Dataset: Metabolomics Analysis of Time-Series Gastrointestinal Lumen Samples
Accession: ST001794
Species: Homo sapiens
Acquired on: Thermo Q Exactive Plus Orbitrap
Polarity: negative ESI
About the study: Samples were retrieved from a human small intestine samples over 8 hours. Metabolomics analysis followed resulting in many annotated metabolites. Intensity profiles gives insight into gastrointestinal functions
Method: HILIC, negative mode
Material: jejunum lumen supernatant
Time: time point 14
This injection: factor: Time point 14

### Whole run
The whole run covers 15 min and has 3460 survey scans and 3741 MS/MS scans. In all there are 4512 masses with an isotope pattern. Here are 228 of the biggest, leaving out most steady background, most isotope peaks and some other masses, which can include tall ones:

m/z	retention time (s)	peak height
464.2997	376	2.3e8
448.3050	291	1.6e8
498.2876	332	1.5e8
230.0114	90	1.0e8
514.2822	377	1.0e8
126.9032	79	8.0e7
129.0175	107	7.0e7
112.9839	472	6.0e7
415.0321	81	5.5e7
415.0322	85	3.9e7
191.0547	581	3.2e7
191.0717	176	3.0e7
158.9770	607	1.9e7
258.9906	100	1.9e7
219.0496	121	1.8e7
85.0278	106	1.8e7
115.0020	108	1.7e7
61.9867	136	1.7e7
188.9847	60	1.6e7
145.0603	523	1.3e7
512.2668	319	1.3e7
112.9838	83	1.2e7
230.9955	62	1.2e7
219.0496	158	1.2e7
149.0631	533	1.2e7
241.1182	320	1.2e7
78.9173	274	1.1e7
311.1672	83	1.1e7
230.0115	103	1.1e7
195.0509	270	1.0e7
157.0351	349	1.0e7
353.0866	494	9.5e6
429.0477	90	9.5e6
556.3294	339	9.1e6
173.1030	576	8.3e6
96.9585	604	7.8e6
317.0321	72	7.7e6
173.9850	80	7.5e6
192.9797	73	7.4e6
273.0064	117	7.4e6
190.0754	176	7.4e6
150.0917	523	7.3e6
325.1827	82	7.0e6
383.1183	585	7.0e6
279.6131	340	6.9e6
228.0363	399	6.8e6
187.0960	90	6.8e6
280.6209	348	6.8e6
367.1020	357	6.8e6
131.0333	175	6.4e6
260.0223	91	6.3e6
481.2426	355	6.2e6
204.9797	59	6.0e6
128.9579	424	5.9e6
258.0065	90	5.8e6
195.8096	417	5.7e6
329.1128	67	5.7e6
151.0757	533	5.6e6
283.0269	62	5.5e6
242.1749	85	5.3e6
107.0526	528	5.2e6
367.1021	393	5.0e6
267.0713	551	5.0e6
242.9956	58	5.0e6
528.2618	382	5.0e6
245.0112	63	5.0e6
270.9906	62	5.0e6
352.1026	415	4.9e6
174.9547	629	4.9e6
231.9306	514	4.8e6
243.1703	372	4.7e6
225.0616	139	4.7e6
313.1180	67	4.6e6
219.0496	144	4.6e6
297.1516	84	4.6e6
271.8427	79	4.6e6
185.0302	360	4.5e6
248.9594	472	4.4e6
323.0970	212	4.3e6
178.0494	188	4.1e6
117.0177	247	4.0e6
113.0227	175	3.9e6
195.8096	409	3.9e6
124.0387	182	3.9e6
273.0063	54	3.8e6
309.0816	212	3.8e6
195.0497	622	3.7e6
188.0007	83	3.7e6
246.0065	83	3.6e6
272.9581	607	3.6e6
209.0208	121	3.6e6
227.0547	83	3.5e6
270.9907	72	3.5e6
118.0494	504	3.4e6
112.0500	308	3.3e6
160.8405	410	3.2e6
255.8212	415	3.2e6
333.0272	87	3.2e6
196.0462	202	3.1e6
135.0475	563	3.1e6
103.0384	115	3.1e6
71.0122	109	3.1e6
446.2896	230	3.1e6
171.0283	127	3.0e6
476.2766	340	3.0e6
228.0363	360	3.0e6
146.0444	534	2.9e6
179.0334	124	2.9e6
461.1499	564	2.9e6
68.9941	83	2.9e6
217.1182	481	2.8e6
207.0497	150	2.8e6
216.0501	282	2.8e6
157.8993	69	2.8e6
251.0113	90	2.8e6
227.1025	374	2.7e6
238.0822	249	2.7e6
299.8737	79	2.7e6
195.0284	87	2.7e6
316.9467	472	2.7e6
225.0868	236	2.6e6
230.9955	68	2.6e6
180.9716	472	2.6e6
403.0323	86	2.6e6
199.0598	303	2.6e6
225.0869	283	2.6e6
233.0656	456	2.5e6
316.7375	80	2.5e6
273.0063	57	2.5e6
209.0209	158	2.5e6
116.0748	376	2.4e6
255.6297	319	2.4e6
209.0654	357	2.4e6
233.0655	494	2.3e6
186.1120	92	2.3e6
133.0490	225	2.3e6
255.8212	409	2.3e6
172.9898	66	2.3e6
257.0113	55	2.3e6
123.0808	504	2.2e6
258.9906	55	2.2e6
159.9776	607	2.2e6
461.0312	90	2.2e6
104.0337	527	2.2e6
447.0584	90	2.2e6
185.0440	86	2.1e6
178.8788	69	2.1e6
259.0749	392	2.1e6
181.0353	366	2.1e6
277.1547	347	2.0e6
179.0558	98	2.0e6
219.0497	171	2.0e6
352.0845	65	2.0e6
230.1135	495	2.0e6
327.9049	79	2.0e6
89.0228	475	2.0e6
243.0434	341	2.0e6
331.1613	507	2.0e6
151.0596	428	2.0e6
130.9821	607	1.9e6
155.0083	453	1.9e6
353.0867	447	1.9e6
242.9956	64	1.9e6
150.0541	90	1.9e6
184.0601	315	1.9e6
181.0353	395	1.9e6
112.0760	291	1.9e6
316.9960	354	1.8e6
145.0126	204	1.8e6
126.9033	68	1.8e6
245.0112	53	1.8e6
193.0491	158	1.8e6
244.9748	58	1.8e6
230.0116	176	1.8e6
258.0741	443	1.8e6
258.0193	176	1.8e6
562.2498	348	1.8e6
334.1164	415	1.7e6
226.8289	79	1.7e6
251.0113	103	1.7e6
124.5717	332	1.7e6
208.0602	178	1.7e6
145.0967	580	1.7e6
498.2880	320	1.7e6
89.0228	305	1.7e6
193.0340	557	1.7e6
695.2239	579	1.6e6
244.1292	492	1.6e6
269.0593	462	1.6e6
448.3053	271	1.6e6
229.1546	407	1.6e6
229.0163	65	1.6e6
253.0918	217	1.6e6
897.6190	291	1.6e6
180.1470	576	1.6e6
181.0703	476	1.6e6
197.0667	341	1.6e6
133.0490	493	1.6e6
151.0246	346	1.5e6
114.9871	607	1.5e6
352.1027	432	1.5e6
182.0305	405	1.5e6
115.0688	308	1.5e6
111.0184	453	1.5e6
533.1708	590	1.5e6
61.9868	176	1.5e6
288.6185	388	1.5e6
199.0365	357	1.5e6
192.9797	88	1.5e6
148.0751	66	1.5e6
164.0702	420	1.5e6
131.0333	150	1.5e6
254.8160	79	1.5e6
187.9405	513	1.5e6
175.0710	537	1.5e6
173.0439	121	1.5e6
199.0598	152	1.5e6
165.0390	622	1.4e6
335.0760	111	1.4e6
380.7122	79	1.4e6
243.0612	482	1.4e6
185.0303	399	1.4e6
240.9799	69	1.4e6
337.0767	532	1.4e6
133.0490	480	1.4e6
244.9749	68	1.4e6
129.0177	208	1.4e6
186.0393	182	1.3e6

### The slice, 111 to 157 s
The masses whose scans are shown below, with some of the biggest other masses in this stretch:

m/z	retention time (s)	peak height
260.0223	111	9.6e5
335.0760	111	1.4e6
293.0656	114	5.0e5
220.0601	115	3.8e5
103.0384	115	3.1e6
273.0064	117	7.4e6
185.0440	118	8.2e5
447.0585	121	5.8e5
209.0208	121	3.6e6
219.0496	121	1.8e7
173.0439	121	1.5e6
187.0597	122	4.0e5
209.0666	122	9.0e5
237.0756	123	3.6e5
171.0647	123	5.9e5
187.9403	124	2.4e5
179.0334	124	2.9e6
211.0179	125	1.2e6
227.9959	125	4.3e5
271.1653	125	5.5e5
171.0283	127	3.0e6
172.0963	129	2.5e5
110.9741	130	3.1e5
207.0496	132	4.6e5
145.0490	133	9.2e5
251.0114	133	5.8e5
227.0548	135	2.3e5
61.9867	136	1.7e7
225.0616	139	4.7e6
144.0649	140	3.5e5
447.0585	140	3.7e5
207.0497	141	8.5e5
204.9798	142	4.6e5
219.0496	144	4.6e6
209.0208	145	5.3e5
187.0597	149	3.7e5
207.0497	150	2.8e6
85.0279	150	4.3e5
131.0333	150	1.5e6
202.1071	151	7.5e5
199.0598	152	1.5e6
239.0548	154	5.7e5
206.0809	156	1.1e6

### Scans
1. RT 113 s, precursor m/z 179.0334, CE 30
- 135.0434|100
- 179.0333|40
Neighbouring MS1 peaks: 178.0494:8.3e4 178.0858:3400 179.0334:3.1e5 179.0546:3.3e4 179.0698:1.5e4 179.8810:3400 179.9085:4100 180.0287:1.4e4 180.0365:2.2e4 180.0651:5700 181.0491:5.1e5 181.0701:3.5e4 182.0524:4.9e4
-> Ion C9H7O4-, likely [M-H]- of C9H8O4; structure open. This scan alone may not settle the call.
Candidates for C9H8O4 [M-H]-, with the chance of each:
Caffeic acid, O=C(O)C=Cc1ccc(O)c(O)c1: 0.28
2,3-Dihydroxycinnamic acid, O=C(O)C=Cc1cccc(O)c1O: 0.04
COC(=O)c1ccc(C(=O)O)cc1: 0.03
something else: 0.65
Peak assignments:
179.0333: C9H7O4- (precursor)
135.0434: C8H7O2- loss of CO2

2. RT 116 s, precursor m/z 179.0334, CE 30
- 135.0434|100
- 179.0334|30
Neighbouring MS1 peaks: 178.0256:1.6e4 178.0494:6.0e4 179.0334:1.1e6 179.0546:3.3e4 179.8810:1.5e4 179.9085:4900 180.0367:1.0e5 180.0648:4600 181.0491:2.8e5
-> Ion C9H7O4-, likely [M-H]- of C9H8O4; structure open. This scan alone may not settle the call.
Candidates for C9H8O4 [M-H]-, with the chance of each:
Caffeic acid, O=C(O)C=Cc1ccc(O)c(O)c1: 0.28
2,3-Dihydroxycinnamic acid, O=C(O)C=Cc1cccc(O)c1O: 0.04
COC(=O)c1ccc(C(=O)O)cc1: 0.03
something else: 0.65
Peak assignments:
179.0334: C9H7O4- (precursor)
135.0434: C8H7O2- loss of CO2

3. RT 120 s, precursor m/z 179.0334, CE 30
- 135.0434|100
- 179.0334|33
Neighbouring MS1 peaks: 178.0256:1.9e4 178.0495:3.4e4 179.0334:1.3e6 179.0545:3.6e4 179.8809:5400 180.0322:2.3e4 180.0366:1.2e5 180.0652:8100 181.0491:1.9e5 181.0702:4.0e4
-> Ion C9H7O4-, likely [M-H]- of C9H8O4; structure open. This scan alone may not settle the call.
Candidates for C9H8O4 [M-H]-, with the chance of each:
Caffeic acid, O=C(O)C=Cc1ccc(O)c(O)c1: 0.28
2,3-Dihydroxycinnamic acid, O=C(O)C=Cc1cccc(O)c1O: 0.04
COC(=O)c1ccc(C(=O)O)cc1: 0.03
something else: 0.65
Peak assignments:
179.0334: C9H7O4- (precursor)
135.0434: C8H7O2- loss of CO2

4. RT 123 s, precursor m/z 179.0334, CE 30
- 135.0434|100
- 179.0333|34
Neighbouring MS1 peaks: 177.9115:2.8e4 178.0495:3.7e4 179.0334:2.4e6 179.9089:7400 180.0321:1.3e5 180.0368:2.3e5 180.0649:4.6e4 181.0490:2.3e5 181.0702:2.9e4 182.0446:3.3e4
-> Ion formula probably C9H7O4-. This scan alone may not settle the call.
Peak assignments:
179.0333: C9H7O4- (precursor)
135.0434: C8H7O2- loss of CO2

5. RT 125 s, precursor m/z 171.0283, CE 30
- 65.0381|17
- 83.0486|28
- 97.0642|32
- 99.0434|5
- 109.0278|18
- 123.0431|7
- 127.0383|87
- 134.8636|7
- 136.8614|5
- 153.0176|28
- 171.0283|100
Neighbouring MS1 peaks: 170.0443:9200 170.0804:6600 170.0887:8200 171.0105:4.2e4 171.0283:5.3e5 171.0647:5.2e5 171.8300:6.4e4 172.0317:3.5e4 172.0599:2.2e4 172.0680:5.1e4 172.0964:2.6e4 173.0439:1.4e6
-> Ion C7H7O5-, likely [M-H]- of C7H8O5; structure open. The spectrum may be mixed.
Candidates for C7H8O5 [M-H]-, with the chance of each:
3,4,5-trihydroxycyclohexa-1,3-diene-1-carboxylic acid, O=C(O)C1=CC(O)=C(O)C(O)C1: 0.07
3,4-dihydroxy-5-oxocyclohex-3-ene-1-carboxylic acid, O=C1CC(C(=O)O)CC(O)=C1O: 0.07
3-dehydroshikimate, O=C(O)C1=CC(=O)C(O)C(O)C1: 0.05
something else: 0.81
Peak assignments:
171.0283: C7H7O5- (precursor)
153.0176: C7H5O4- loss of H2O
127.0383: C6H7O3- loss of CO2
109.0278: C6H5O2- loss of CH2O3
99.0434: C5H7O2- loss of C2O3
83.0486: C5H7O- loss of C2O4
65.0381: C5H5-

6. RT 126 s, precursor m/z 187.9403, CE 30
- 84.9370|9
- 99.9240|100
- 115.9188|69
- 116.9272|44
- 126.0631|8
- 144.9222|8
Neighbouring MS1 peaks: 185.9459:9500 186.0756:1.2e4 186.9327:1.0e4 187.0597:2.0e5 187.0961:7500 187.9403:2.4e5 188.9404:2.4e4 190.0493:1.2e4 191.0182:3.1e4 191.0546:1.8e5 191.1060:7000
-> Likely inorganic or metal-containing ion.

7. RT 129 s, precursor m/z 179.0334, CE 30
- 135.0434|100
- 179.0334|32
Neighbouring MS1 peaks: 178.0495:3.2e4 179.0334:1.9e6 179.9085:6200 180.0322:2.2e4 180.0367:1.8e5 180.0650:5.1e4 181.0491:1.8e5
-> Ion C9H7O4-, likely [M-H]- of C9H8O4; structure open. This scan alone may not settle the call.
Candidates for C9H8O4 [M-H]-, with the chance of each:
Caffeic acid, O=C(O)C=Cc1ccc(O)c(O)c1: 0.28
COC(=O)c1ccc(C(=O)O)cc1: 0.05
2,3-Dihydroxycinnamic acid, O=C(O)C=Cc1cccc(O)c1O: 0.05
something else: 0.62
Peak assignments:
179.0334: C9H7O4- (precursor)
135.0434: C8H7O2- loss of CO2

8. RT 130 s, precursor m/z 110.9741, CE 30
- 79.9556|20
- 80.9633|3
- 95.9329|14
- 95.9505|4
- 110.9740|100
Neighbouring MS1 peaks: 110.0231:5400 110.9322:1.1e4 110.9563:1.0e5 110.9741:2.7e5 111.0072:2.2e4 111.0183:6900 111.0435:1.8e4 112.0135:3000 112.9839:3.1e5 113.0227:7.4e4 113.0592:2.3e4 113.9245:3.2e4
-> Likely inorganic or metal-containing ion.

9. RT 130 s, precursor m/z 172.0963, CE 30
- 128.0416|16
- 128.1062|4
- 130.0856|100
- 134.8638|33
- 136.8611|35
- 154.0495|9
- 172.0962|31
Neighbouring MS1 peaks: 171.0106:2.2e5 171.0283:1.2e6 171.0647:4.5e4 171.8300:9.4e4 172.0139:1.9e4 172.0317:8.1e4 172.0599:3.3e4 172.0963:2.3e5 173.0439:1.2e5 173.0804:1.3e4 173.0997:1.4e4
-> Ion C8H14NO3-, likely [M-H]- of C8H15NO3; structure open.
Candidates for C8H15NO3 [M-H]-, with the chance of each:
N-acetyl-l-leucine, CC(=O)NC(CC(C)C)C(=O)O: 0.29
N-Acetyl-allo-isoleucine, CCC(C)C(NC(C)=O)C(=O)O: 0.07
6-Acetamidohexanoic acid, CC(=O)NCCCCCC(=O)O: 0.04
N-acetyl-d-norleucine, CCCCC(NC(C)=O)C(=O)O: 0.04
something else: 0.56
Peak assignments:
172.0962: C8H14NO3- (precursor)
130.0856: C6H12NO2- loss of C2H2O
128.1062: C7H14NO- loss of CO2

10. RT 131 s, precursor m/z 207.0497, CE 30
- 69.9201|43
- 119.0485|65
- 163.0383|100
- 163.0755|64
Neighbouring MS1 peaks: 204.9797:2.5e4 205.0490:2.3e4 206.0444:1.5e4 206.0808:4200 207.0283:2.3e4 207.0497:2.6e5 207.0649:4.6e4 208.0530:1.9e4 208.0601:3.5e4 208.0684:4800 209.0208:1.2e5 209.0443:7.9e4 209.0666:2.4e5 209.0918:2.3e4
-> Composition C7H11O7-; not identified further. This scan alone may not settle the call.

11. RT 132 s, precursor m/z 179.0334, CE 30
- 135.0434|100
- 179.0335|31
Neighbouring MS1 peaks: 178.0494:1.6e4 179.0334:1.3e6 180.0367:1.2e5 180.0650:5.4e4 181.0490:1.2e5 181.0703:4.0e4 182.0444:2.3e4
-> Ion C9H7O4-, likely [M-H]- of C9H8O4; structure open. This scan alone may not settle the call.
Candidates for C9H8O4 [M-H]-, with the chance of each:
Caffeic acid, O=C(O)C=Cc1ccc(O)c(O)c1: 0.28
COC(=O)c1ccc(C(=O)O)cc1: 0.05
2,3-Dihydroxycinnamic acid, O=C(O)C=Cc1cccc(O)c1O: 0.05
something else: 0.62
Peak assignments:
179.0335: C9H7O4- (precursor)
135.0434: C8H7O2- loss of CO2

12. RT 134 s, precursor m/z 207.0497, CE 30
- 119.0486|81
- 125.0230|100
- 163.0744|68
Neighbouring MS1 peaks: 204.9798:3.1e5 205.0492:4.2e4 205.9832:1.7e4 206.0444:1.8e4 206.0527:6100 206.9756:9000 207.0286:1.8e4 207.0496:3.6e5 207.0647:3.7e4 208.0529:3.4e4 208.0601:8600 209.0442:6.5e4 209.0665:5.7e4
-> Composition C7H11O7-; not identified further. This scan alone may not settle the call.

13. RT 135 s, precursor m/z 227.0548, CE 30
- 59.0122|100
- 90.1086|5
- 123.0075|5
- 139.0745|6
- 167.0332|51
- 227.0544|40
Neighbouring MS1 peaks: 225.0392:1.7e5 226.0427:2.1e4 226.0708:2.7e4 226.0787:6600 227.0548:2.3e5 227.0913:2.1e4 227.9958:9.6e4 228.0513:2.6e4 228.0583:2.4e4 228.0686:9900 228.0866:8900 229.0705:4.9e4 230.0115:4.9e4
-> Composition C10H11O6-; not identified further. This scan alone may not settle the call.
Peak assignments:
227.0544: C10H11O6- (precursor)
167.0332: C8H7O4- loss of C2H4O2
139.0745: C8H11O2- loss of C2O4
59.0122: C2H3O2-

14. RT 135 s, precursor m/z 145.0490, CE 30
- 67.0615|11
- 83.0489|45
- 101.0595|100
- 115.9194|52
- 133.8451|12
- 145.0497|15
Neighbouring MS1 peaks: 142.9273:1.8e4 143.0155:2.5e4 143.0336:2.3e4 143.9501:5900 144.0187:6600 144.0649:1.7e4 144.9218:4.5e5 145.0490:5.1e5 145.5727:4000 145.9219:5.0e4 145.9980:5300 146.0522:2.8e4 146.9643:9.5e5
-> Composition C6H9O4-; not identified further.
Peak assignments:
145.0497: C6H9O4- (precursor)
101.0595: C5H9O2- loss of CO2
83.0489: C5H7O- loss of CH2O3

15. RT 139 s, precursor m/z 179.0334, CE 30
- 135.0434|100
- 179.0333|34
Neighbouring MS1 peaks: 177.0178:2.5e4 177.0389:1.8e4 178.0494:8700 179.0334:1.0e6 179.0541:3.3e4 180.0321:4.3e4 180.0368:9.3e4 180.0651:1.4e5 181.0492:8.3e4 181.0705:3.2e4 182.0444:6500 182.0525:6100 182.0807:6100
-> Ion C9H7O4-, likely [M-H]- of C9H8O4; structure open. This scan alone may not settle the call.
Candidates for C9H8O4 [M-H]-, with the chance of each:
Caffeic acid, O=C(O)C=Cc1ccc(O)c(O)c1: 0.31
Umbellic acid, O=C(O)C=Cc1ccc(O)cc1O: 0.05
2,5-Dihydroxycinnamic acid, O=C(O)C=Cc1cc(O)ccc1O: 0.03
2,3-Dihydroxycinnamic acid, O=C(O)C=Cc1cccc(O)c1O: 0.03
something else: 0.58
Peak assignments:
179.0333: C9H7O4- (precursor)
135.0434: C8H7O2- loss of CO2

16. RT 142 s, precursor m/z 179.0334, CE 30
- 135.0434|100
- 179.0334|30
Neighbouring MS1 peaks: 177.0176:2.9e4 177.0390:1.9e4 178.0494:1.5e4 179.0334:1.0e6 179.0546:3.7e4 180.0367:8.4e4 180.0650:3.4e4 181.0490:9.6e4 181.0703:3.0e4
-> Ion C9H7O4-, likely [M-H]- of C9H8O4; structure open. This scan alone may not settle the call.
Candidates for C9H8O4 [M-H]-, with the chance of each:
Caffeic acid, O=C(O)C=Cc1ccc(O)c(O)c1: 0.31
Umbellic acid, O=C(O)C=Cc1ccc(O)cc1O: 0.05
2,5-Dihydroxycinnamic acid, O=C(O)C=Cc1cc(O)ccc1O: 0.03
2,3-Dihydroxycinnamic acid, O=C(O)C=Cc1cccc(O)c1O: 0.03
something else: 0.58
Peak assignments:
179.0334: C9H7O4- (precursor)
135.0434: C8H7O2- loss of CO2

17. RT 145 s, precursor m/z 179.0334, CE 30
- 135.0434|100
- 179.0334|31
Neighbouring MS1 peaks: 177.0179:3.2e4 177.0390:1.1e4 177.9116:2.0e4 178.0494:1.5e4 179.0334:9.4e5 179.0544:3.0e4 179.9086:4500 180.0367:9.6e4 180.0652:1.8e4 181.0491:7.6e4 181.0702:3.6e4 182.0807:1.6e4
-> Ion C9H7O4-, likely [M-H]- of C9H8O4; structure open. This scan alone may not settle the call.
Candidates for C9H8O4 [M-H]-, with the chance of each:
Caffeic acid, O=C(O)C=Cc1ccc(O)c(O)c1: 0.31
Umbellic acid, O=C(O)C=Cc1ccc(O)cc1O: 0.05
2,5-Dihydroxycinnamic acid, O=C(O)C=Cc1cc(O)ccc1O: 0.03
2,3-Dihydroxycinnamic acid, O=C(O)C=Cc1cccc(O)c1O: 0.03
something else: 0.58
Peak assignments:
179.0334: C9H7O4- (precursor)
135.0434: C8H7O2- loss of CO2

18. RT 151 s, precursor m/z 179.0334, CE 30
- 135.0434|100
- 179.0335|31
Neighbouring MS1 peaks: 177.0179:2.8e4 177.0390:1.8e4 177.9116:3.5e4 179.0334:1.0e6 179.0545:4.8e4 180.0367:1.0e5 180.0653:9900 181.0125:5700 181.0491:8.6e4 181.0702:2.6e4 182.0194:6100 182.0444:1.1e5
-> Ion C9H7O4-, likely [M-H]- of C9H8O4; structure open. This scan alone may not settle the call.
Candidates for C9H8O4 [M-H]-, with the chance of each:
Caffeic acid, O=C(O)C=Cc1ccc(O)c(O)c1: 0.28
COC(=O)c1ccc(C(=O)O)cc1: 0.03
something else: 0.69
Peak assignments:
179.0335: C9H7O4- (precursor)
135.0434: C8H7O2- loss of CO2

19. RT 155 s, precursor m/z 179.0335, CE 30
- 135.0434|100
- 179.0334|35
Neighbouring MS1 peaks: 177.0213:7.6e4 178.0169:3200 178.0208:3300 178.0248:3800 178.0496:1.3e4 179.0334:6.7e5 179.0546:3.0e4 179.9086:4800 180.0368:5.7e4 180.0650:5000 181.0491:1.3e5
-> Ion C9H7O4-, likely [M-H]- of C9H8O4; structure open. This scan alone may not settle the call.
Candidates for C9H8O4 [M-H]-, with the chance of each:
Caffeic acid, O=C(O)C=Cc1ccc(O)c(O)c1: 0.28
COC(=O)c1ccc(C(=O)O)cc1: 0.03
something else: 0.69
Peak assignments:
179.0334: C9H7O4- (precursor)
135.0434: C8H7O2- loss of CO2

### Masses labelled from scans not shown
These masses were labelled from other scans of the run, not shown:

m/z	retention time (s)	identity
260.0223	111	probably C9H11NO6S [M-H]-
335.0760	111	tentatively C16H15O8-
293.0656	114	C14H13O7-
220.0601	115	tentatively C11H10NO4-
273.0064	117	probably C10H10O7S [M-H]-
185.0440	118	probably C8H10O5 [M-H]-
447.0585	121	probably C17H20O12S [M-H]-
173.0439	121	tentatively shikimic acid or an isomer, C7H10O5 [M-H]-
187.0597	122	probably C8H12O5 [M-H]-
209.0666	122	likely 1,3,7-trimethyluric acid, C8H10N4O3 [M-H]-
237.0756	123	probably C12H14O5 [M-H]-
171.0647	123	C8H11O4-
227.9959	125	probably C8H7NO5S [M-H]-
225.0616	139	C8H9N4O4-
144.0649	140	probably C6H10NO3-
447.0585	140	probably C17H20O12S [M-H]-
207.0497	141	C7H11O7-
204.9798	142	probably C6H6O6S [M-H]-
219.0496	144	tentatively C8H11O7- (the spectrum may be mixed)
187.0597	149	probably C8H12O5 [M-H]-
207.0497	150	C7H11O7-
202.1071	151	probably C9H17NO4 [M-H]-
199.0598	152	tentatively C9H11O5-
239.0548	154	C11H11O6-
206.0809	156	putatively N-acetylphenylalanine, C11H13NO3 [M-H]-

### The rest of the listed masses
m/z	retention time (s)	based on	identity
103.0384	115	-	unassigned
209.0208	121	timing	probably [M+Cl]- of the molecule that gives 173.0439 (tentatively shikimic acid or an isomer)
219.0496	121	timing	probably [M+HCOO]- of the molecule that gives 173.0439 (tentatively shikimic acid or an isomer)
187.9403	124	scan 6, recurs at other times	probably an inorganic or metal-containing ion (perhaps background, or a peak's tail)
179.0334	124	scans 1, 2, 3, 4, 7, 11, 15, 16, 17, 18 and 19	probably C9H8O4 [M-H]-
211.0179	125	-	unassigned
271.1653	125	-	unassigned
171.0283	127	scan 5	probably C7H8O5 [M-H]- (the spectrum may be mixed)
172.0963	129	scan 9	probably C8H15NO3 [M-H]-
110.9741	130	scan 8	probably an inorganic or metal-containing ion
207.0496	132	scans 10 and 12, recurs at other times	probably C7H11O7- (perhaps background, or a peak's tail)
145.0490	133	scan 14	C6H9O4-
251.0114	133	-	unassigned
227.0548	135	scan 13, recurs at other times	probably C10H11O6- (perhaps background, or a peak's tail)
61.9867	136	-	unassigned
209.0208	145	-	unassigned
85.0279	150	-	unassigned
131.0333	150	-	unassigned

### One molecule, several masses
- At 121 s, 3 masses probably come from one molecule, tentatively shikimic acid or an isomer (C7H10O5): 173.0439 [M-H]-, 219.0496 [M+HCOO]- and 209.0208 [M+Cl]-.